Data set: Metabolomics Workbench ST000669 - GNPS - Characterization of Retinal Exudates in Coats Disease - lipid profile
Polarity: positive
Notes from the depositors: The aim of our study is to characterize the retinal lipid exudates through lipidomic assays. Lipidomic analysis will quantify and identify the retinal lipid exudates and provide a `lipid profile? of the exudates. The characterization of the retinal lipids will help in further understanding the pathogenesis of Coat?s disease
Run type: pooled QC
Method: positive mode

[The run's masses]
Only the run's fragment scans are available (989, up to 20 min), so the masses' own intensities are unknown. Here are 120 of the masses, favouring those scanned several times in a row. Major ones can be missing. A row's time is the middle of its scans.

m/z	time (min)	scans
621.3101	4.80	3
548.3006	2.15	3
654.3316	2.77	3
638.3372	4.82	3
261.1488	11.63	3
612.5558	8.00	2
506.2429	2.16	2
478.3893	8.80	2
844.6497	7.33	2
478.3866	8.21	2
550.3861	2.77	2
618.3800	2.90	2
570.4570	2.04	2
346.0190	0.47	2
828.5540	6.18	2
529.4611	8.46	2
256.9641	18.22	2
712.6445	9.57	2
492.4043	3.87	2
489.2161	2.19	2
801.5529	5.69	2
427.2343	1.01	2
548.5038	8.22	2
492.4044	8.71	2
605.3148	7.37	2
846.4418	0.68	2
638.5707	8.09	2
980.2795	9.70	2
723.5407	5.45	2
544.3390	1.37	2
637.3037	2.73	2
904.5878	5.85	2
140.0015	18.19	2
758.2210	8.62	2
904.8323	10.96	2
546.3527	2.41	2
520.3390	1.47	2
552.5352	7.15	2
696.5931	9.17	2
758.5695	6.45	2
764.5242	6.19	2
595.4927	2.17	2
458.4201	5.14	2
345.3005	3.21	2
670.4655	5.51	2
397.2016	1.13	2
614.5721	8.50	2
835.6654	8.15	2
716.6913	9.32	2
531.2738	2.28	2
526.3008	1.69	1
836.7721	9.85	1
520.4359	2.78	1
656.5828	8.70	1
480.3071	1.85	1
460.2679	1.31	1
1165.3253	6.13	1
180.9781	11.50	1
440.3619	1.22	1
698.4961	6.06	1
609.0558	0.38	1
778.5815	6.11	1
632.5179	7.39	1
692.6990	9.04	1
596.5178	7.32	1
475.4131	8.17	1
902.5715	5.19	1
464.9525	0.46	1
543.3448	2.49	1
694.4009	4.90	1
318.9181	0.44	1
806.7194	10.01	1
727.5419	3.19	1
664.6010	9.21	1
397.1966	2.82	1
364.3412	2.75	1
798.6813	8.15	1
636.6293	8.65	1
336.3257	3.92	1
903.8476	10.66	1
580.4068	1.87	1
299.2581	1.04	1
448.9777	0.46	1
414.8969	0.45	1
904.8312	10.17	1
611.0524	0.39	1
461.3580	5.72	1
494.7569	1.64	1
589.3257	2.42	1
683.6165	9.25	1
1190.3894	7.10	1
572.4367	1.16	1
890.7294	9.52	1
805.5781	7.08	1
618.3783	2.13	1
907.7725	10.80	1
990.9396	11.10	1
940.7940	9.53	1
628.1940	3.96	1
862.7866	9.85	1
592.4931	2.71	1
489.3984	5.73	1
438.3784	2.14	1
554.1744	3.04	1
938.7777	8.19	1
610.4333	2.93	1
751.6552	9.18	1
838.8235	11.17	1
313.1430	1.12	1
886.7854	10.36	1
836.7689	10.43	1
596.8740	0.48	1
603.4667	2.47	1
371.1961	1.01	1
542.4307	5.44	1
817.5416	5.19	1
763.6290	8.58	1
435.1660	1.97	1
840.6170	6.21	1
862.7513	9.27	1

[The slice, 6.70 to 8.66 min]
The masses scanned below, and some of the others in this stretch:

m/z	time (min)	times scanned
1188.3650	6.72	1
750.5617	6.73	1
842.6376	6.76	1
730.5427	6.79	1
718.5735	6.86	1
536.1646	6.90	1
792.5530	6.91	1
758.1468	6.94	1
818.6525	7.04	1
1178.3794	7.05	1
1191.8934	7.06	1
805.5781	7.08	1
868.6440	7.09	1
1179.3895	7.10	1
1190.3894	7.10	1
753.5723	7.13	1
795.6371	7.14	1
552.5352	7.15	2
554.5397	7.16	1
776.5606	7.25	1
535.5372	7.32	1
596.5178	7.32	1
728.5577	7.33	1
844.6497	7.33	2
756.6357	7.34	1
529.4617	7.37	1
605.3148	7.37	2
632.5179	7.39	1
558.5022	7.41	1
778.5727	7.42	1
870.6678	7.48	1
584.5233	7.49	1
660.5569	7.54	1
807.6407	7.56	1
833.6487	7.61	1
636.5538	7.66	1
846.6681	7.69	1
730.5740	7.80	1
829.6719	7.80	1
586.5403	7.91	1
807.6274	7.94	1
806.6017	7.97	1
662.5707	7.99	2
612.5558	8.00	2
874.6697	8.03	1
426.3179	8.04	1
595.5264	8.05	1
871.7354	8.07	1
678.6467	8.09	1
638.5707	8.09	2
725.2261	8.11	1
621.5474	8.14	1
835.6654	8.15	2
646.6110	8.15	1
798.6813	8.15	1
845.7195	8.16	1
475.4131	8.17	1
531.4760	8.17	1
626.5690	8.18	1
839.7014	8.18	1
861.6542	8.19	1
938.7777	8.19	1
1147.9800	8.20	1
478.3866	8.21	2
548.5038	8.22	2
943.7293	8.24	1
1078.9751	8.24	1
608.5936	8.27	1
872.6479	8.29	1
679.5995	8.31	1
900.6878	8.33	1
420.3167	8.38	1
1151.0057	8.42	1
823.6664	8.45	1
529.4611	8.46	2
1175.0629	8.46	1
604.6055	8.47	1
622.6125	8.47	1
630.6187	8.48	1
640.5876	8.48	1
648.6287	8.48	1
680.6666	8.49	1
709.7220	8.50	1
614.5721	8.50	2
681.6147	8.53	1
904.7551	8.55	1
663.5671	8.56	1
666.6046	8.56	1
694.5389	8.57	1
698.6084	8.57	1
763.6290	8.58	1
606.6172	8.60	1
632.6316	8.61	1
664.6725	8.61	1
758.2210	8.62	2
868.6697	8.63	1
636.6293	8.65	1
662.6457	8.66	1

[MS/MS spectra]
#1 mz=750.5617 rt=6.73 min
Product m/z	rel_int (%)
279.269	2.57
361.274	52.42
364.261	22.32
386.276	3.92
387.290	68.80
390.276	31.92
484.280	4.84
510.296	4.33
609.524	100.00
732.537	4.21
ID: Ion formula probably C40H81NO9P+. (p = 0.73).
Peak assignments: m/z 361.274 C23H37O3+; m/z 387.290 C25H39O3+; m/z 390.276 C20H41NO4P+

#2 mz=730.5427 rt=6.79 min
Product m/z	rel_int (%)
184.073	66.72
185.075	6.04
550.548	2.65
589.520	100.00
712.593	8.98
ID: Ion formula probably C40H77NO8P+. (p = 0.87). Class: Glycerophospholipids.
Peak assignments: m/z 184.073 C5H15NO4P+; m/z 589.520 C38H69O4+

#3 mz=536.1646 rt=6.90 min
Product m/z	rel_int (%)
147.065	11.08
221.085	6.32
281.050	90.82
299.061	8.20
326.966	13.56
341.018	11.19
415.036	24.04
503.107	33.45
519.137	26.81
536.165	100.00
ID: Reads as siloxane background ion. (p = 0.95)

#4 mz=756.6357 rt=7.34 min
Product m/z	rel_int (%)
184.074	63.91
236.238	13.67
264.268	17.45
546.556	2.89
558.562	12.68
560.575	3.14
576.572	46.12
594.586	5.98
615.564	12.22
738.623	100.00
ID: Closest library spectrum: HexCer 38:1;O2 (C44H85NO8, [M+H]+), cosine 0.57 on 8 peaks; too weak to name it. Formula: undetermined. Losses from the precursor: H2O to 738.623, C6H12O6 to 576.572.

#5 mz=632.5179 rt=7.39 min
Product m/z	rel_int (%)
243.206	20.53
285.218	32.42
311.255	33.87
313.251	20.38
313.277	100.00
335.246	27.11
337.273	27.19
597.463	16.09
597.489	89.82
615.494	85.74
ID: Best formula C37H71NO5 as [M+Na]+; not identified further.
Peak assignments: m/z 285.218 C18H30NaO+; m/z 311.255 C17H36NaO3+; m/z 313.277 C22H35N+•; m/z 335.246 C20H33NO3+•; m/z 615.494 C37H68NaO5+

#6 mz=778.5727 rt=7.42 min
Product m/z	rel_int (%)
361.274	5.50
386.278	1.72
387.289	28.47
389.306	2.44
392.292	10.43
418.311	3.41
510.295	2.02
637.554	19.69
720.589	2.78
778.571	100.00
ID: Composition C45H81NO7P+; not identified further. (p = 1.00).
Peak assignments: m/z 361.274 C23H37O3+; m/z 387.289 C25H39O3+; m/z 389.306 C25H41O3+; m/z 510.295 C27H45NO6P+; m/z 778.571 C45H81NO7P+ (precursor)

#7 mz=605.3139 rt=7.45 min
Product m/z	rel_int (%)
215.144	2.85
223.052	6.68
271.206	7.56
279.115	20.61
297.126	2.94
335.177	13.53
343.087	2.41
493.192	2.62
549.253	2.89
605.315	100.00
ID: Level 3: C33H50O6P2 | [M+H]+ | Bis (2,4-di-tert-butylphenyl) pentaerythritol diphosphite or isomer | CC(C)(C)c1ccc(OP2OCC3(CO2)COP(Oc2ccc(C(C)(C)C)cc2C(C)(C)C)OC3)c(C(C)(C)C)c1.
Peak assignments: m/z 215.144 C15H19O+; m/z 223.052 C11H12O3P+; m/z 271.206 C19H27O+; m/z 335.177 C19H28O3P+; m/z 605.315 C33H51O6P2+ (precursor)

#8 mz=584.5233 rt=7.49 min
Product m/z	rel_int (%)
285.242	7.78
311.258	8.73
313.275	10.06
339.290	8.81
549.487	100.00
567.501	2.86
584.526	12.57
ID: Likely formula C35H66O5 ([M+NH4]+, ion C35H70NO5+). (p = 1.00).
Peak assignments: m/z 285.242 C17H33O3+; m/z 311.258 C19H35O3+; m/z 313.275 C19H37O3+; m/z 339.290 C21H39O3+; m/z 549.487 C35H65O4+; m/z 584.526 C35H70NO5+ (precursor)

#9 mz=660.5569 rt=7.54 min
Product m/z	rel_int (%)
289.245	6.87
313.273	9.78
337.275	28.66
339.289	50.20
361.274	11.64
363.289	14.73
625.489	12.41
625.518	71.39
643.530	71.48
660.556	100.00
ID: diacylglycerol; DG 38:5; C41H70O5; [M+NH4]+.
Peak assignments: m/z 313.273 C19H37O3+; m/z 337.275 C21H37O3+; m/z 339.289 C21H39O3+; m/z 361.274 C23H37O3+; m/z 363.289 C23H39O3+; m/z 625.518 C41H69O4+; m/z 643.530 C41H71O5+; m/z 660.556 C41H74NO5+ (precursor)

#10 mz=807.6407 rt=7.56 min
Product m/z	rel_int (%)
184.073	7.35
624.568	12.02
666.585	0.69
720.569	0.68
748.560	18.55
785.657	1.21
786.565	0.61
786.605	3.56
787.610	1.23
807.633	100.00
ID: Lipid SM 40:2;O2 (C45H89N2O6P, [M+Na]+); chains and positions are not fixed. (p = 0.97).
Peak assignments: m/z 748.560 C42H80NNaO6P+; m/z 807.633 C45H89N2NaO6P+ (precursor)

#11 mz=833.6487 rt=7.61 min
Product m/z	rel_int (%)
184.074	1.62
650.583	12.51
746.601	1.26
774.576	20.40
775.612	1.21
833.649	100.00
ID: Lipid SM 42:3;O2 (C47H91N2O6P, [M+Na]+); chains and positions are not fixed. (p = 0.96).
Peak assignments: m/z 774.576 C44H82NNaO6P+; m/z 833.649 C47H91N2NaO6P+ (precursor)

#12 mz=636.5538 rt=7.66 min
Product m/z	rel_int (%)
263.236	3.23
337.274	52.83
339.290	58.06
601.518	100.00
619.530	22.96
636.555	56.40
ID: DG 18:1_18:2, C39H70O5, [M+NH4]+; diacylglycerol by its class-specific fragments.
Peak assignments: m/z 337.274 C21H37O3+; m/z 339.290 C21H39O3+; m/z 601.518 C39H69O4+; m/z 619.530 C39H71O5+; m/z 636.555 C39H74NO5+ (precursor)

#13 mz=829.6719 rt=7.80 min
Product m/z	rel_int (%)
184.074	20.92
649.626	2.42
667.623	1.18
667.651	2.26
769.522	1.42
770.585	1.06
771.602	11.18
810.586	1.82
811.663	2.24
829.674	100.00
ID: Likely formula C47H93N2O7P ([M+H]+, ion C47H94N2O7P+). (p = 0.70).
Peak assignments: m/z 184.074 C5H15NO4P+; m/z 771.602 C43H84N2O7P+; m/z 811.663 C47H92N2O6P+; m/z 829.674 C47H94N2O7P+ (precursor)

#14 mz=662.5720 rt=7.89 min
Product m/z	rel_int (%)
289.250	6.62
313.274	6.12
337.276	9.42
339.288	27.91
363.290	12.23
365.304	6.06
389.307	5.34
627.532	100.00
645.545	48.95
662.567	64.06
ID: Fragments are those of a diacylglycerol. Mass fits DG 38:4, C41H72O5, as [M+NH4]+.
Peak assignments: m/z 313.274 C19H37O3+; m/z 339.288 C21H39O3+; m/z 363.290 C23H39O3+; m/z 365.304 C23H41O3+; m/z 389.307 C25H41O3+; m/z 627.532 C41H71O4+; m/z 645.545 C41H73O5+; m/z 662.567 C41H76NO5+ (precursor)

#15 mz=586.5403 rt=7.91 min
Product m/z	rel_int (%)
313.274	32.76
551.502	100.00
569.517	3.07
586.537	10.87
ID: [M+NH4]+ of DG 16:0_16:0, C35H68O5 (rule-based lipid annotation).
Peak assignments: m/z 313.274 C19H37O3+; m/z 551.502 C35H67O4+; m/z 586.537 C35H72NO5+ (precursor)

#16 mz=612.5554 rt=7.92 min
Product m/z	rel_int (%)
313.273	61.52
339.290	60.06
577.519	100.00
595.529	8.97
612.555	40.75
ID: DG 16:0_18:1, C37H70O5, [M+NH4]+; diacylglycerol by its class-specific fragments.
Peak assignments: m/z 313.273 C19H37O3+; m/z 339.290 C21H39O3+; m/z 577.519 C37H69O4+; m/z 595.529 C37H71O5+; m/z 612.555 C37H74NO5+ (precursor)

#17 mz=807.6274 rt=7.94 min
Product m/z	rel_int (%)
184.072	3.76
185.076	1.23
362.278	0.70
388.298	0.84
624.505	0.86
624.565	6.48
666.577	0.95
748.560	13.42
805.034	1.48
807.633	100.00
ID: Lipid SM 40:2;O2 (C45H89N2O6P, [M+Na]+); chains and positions are not fixed. (p = 0.96).
Peak assignments: m/z 748.560 C42H80NNaO6P+; m/z 807.633 C45H89N2NaO6P+ (precursor)

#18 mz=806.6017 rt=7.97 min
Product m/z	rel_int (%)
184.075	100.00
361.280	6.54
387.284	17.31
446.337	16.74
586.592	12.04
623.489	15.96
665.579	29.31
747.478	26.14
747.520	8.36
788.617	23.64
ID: Ion formula probably C47H85NO7P+. A better scan would help confirm this. (p = 0.71).
Peak assignments: m/z 446.337 C24H49NO4P+; m/z 586.592 C40H76NO+

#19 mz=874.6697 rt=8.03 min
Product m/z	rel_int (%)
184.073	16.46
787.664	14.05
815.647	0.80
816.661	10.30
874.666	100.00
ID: Ion formula probably C52H93NO7P+. (p = 0.65).
Peak assignments: m/z 184.073 C5H15NO4P+; m/z 816.661 C50H91NO5P+; m/z 874.666 C52H93NO7P+ (precursor)

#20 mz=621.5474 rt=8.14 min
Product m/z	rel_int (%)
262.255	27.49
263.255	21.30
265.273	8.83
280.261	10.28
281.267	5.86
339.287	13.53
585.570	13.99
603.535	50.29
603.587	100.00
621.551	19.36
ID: Ion formula probably C39H73O5+. Some main peaks are unassigned, so the spectrum may be mixed.

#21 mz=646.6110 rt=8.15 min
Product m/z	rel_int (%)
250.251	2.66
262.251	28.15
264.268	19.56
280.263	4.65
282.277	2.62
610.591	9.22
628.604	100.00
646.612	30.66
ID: Likely formula C42H79NO3 ([M+H]+, ion C42H80NO3+). (p = 0.99).
Peak assignments: m/z 262.251 C18H32N+; m/z 264.268 C18H34N+; m/z 280.263 C18H34NO+; m/z 610.591 C42H76NO+; m/z 628.604 C42H78NO2+; m/z 646.612 C42H80NO3+ (precursor)

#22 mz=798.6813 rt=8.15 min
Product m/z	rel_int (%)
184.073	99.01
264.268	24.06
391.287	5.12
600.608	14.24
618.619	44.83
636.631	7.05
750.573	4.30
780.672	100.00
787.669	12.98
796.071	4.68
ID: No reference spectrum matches. Formula: undetermined. Losses from the precursor: H2O to 780.672, C6H12O6 to 618.619.

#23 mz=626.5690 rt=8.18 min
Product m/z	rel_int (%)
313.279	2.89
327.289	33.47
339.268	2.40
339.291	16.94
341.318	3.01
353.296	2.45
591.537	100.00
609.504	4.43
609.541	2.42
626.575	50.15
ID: Fragments are those of a diacylglycerol. Mass fits DG 17:0_18:1, C38H72O5, as [M+NH4]+.
Peak assignments: m/z 327.289 C20H39O3+; m/z 339.291 C21H39O3+; m/z 591.537 C38H71O4+; m/z 626.575 C38H76NO5+ (precursor)

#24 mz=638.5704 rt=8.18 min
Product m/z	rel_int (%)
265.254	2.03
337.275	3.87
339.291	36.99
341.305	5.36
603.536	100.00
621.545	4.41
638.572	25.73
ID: The fragments point to diacylglycerol: DG 18:1_18:1, C39H72O5, [M+NH4]+. Double-bond positions are not determined.
Peak assignments: m/z 339.291 C21H39O3+; m/z 341.305 C21H41O3+; m/z 603.536 C39H71O4+; m/z 621.545 C39H73O5+; m/z 638.572 C39H76NO5+ (precursor)

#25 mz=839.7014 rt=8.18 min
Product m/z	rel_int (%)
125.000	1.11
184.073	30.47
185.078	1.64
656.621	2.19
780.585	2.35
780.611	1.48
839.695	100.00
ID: Lipid: SM 44:3;O2 (C49H95N2O6P, [M+H]+).
Peak assignments: m/z 184.073 C5H15NO4P+; m/z 839.695 C49H96N2O6P+ (precursor)

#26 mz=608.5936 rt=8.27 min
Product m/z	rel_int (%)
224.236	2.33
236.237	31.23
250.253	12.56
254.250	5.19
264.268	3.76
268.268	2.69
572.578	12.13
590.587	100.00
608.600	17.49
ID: Tentatively the lipid Cer 39:1;O2 (C39H77NO3, [M+H]+). (p = 0.62).
Peak assignments: m/z 236.237 C16H30N+; m/z 250.253 C17H32N+; m/z 572.578 C39H74NO+; m/z 590.587 C39H76NO2+; m/z 608.600 C39H78NO3+ (precursor)

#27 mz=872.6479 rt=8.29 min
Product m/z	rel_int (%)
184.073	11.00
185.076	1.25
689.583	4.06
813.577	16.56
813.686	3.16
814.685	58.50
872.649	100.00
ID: Composition C50H92NNaO7P+; not identified further.

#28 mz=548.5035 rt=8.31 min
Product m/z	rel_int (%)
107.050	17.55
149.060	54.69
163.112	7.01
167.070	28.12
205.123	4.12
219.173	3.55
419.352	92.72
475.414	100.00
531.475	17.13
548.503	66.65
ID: Composition C35H66NO3+; not identified further. (p = 1.00).
Peak assignments: m/z 107.050 C7H7O+; m/z 149.060 C9H9O2+; m/z 163.112 C11H15O+; m/z 167.070 C9H11O3+; m/z 205.123 C13H17O2+; m/z 419.352 C27H47O3+; m/z 475.414 C31H55O3+; m/z 531.475 C35H63O3+; m/z 548.503 C35H66NO3+ (precursor)

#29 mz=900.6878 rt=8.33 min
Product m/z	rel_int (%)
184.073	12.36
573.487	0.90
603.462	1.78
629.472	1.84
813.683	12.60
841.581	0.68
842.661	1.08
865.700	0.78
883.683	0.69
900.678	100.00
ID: Ion formula probably C54H95NO7P+. A better scan would help confirm this.

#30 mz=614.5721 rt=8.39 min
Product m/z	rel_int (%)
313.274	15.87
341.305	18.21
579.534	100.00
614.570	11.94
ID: Ion formula probably C37H76NO5+.
Peak assignments: m/z 313.274 C19H37O3+; m/z 341.305 C21H41O3+; m/z 579.534 C37H71O4+; m/z 614.570 C37H76NO5+ (precursor)

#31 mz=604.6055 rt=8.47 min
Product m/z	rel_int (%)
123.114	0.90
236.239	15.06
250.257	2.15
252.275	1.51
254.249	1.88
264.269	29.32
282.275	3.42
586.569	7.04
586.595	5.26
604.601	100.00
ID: Composition C40H78NO2+; not identified further. (p = 0.99).
Peak assignments: m/z 254.249 C16H32NO+; m/z 264.269 C18H34N+; m/z 586.569 C40H74O2+•; m/z 586.595 C40H76NO+; m/z 604.601 C40H78NO2+ (precursor)

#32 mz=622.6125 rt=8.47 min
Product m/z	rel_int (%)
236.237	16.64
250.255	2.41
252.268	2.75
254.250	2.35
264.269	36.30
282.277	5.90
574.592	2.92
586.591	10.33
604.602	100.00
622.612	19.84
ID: [M+H]+ of Cer 40:1;O2, C40H79NO3 (rule-based lipid annotation).
Peak assignments: m/z 236.237 C16H30N+; m/z 264.269 C18H34N+; m/z 282.277 C18H36NO+; m/z 586.591 C40H76NO+; m/z 604.602 C40H78NO2+; m/z 622.612 C40H80NO3+ (precursor)

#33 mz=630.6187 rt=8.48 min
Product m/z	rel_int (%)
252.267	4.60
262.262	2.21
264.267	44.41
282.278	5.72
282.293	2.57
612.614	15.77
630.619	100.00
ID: Composition C42H80NO2+; not identified further. (p = 1.00).
Peak assignments: m/z 252.267 C17H34N+; m/z 264.267 C18H34N+; m/z 282.278 C18H36NO+; m/z 630.619 C42H80NO2+ (precursor)

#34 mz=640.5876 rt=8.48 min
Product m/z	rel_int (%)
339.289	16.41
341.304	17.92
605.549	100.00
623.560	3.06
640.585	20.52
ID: Likely formula C39H74O5 ([M+NH4]+, ion C39H78NO5+). (p = 1.00).
Peak assignments: m/z 339.289 C21H39O3+; m/z 341.304 C21H41O3+; m/z 605.549 C39H73O4+; m/z 640.585 C39H78NO5+ (precursor)

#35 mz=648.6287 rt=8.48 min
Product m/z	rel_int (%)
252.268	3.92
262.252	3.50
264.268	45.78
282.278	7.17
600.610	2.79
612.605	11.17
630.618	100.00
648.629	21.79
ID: The fragments point to ceramide: Cer 18:1;O2/24:1, C42H81NO3, [M+H]+.
Peak assignments: m/z 264.268 C18H34N+; m/z 282.278 C18H36NO+; m/z 612.605 C42H78NO+; m/z 630.618 C42H80NO2+; m/z 648.629 C42H82NO3+ (precursor)

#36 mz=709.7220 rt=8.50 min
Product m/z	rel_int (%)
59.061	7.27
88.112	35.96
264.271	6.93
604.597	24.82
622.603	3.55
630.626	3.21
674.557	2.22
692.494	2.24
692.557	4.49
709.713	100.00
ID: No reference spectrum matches. Formula: undetermined. Low-mass fragments fit 88.112 C5H14N+, 59.061 C2H7N2+.

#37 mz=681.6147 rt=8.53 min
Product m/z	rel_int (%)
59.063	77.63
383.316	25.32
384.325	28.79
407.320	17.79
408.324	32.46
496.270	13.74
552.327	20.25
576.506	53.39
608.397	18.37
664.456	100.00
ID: Composition C41H81N2O5+; not identified further. This ion alone may not settle the call.

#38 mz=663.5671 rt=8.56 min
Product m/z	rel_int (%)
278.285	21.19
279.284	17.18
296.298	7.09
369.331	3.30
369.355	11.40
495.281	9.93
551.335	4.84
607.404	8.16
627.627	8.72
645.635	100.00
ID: Ion formula probably C45H75O3+. A better scan would help confirm this. Some main peaks are unassigned, so the spectrum may be mixed.

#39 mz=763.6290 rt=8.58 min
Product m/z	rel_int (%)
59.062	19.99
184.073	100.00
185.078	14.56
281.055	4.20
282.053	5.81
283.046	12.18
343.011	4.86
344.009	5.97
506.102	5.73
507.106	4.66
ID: Likely formula C42H87N2O7P ([M+H]+, ion C42H88N2O7P+). (p = 0.72).
Peak assignments: m/z 184.073 C5H15NO4P+

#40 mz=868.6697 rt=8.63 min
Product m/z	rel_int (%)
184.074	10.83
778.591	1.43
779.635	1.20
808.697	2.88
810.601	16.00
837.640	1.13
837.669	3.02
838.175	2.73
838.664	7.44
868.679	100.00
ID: Tentatively the lipid PC 40:0 (C48H96NO8P, [M+Na]+). (p = 0.56).
Peak assignments: m/z 810.601 C44H86NNaO8P+; m/z 838.664 C47H94NNaO7P+; m/z 868.679 C48H96NNaO8P+ (precursor)

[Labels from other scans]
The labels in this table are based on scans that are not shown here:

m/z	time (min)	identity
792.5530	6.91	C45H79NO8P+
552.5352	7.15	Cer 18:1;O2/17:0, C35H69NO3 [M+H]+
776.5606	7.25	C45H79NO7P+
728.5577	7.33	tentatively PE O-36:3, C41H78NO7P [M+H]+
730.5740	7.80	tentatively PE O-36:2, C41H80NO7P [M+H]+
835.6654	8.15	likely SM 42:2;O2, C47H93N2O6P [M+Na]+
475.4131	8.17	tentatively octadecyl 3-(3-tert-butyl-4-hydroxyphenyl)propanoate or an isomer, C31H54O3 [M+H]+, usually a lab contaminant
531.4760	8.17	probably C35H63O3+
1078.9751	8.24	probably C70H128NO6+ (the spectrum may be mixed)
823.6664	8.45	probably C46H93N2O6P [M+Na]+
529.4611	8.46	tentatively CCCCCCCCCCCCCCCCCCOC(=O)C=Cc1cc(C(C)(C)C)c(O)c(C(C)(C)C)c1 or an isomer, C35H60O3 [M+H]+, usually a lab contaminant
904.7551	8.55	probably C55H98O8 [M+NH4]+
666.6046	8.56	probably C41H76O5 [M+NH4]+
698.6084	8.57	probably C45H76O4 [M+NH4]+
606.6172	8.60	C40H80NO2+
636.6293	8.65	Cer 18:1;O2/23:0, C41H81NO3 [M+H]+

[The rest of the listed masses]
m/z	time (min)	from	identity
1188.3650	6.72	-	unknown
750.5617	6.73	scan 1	tentatively C40H81NO9P+
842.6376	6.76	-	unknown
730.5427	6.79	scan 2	tentatively C40H77NO8P+
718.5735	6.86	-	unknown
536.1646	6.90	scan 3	probably a siloxane background ion
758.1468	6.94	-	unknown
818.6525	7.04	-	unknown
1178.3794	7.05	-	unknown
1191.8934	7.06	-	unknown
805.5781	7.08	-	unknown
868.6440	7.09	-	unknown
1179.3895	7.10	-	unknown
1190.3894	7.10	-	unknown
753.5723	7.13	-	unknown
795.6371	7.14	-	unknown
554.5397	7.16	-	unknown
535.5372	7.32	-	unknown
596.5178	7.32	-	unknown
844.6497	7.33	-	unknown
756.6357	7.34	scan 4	unknown
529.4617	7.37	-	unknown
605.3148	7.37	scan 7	tentatively Bis (2,4-di-tert-butylphenyl) pentaerythritol diphosphite or an isomer, C33H50O6P2 [M+H]+, usually a lab contaminant
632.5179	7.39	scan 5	probably C37H71NO5 [M+Na]+
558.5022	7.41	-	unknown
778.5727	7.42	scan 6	C45H81NO7P+
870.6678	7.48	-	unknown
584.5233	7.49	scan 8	probably C35H66O5 [M+NH4]+
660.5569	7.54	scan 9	DG 38:5, C41H70O5 [M+NH4]+
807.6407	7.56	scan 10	SM 40:2;O2, C45H89N2O6P [M+Na]+
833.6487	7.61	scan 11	SM 42:3;O2, C47H91N2O6P [M+Na]+
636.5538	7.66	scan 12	DG 18:1_18:2, C39H70O5 [M+NH4]+
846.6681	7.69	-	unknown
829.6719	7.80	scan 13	probably C47H93N2O7P [M+H]+
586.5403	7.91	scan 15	DG 16:0_16:0, C35H68O5 [M+NH4]+
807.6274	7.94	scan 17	SM 40:2;O2, C45H89N2O6P [M+Na]+
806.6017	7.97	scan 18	tentatively C47H85NO7P+
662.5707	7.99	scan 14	DG 38:4, C41H72O5 [M+NH4]+
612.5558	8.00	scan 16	DG 16:0_18:1, C37H70O5 [M+NH4]+
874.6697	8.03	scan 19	tentatively C52H93NO7P+
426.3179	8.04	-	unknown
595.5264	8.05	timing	probably [M+H]+ of the molecule that gives 612.5558 (DG 16:0_18:1)
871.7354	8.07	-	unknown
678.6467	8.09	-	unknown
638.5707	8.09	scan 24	DG 18:1_18:1, C39H72O5 [M+NH4]+
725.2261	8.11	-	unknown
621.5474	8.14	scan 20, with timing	probably [M+H]+ of the molecule that gives 638.5707 (DG 18:1_18:1)
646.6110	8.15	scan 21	probably C42H79NO3 [M+H]+
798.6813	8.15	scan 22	unknown
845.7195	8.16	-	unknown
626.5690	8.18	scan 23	DG 17:0_18:1, C38H72O5 [M+NH4]+
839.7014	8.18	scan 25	SM 44:3;O2, C49H95N2O6P [M+H]+
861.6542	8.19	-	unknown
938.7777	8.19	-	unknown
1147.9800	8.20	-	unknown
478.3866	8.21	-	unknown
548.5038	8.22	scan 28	C35H66NO3+
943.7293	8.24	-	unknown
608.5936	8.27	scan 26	tentatively Cer 39:1;O2, C39H77NO3 [M+H]+
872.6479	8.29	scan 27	probably C50H92NNaO7P+
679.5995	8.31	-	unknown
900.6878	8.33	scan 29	tentatively C54H95NO7P+
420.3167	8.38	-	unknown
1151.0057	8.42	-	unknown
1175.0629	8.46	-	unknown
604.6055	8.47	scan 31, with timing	probably [M+H-H2O]+ of the molecule that gives 622.6125 (Cer 40:1;O2)
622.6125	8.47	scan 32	Cer 40:1;O2, C40H79NO3 [M+H]+
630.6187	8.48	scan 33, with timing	probably [M+H-H2O]+ of the molecule that gives 648.6287 (Cer 18:1;O2/24:1)
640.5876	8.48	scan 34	probably C39H74O5 [M+NH4]+
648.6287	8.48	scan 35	Cer 18:1;O2/24:1, C42H81NO3 [M+H]+
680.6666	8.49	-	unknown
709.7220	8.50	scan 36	unknown
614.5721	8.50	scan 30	tentatively C37H76NO5+
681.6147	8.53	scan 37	probably C41H81N2O5+
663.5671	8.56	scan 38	tentatively C45H75O3+ (the spectrum may be mixed)
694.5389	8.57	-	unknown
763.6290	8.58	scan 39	probably C42H87N2O7P [M+H]+
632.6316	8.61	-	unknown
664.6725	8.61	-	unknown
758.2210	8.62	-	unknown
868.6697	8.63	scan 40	tentatively PC 40:0, C48H96NO8P [M+Na]+
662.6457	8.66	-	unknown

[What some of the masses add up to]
- At 8.00 min, 2 masses probably come from one molecule, DG 16:0_18:1 (C37H70O5): 612.5558 [M+NH4]+ and 595.5264 [M+H]+.
- At 8.09 min, 2 masses probably come from one molecule, DG 18:1_18:1 (C39H72O5): 638.5707 [M+NH4]+ and 621.5474 [M+H]+.
- At 8.47 min, 2 masses probably come from one molecule, Cer 40:1;O2 (C40H79NO3): 622.6125 [M+H]+ and 604.6055 [M+H-H2O]+.
- At 8.48 min, 2 masses probably come from one molecule, Cer 18:1;O2/24:1 (C42H81NO3): 648.6287 [M+H]+ and 630.6187 [M+H-H2O]+.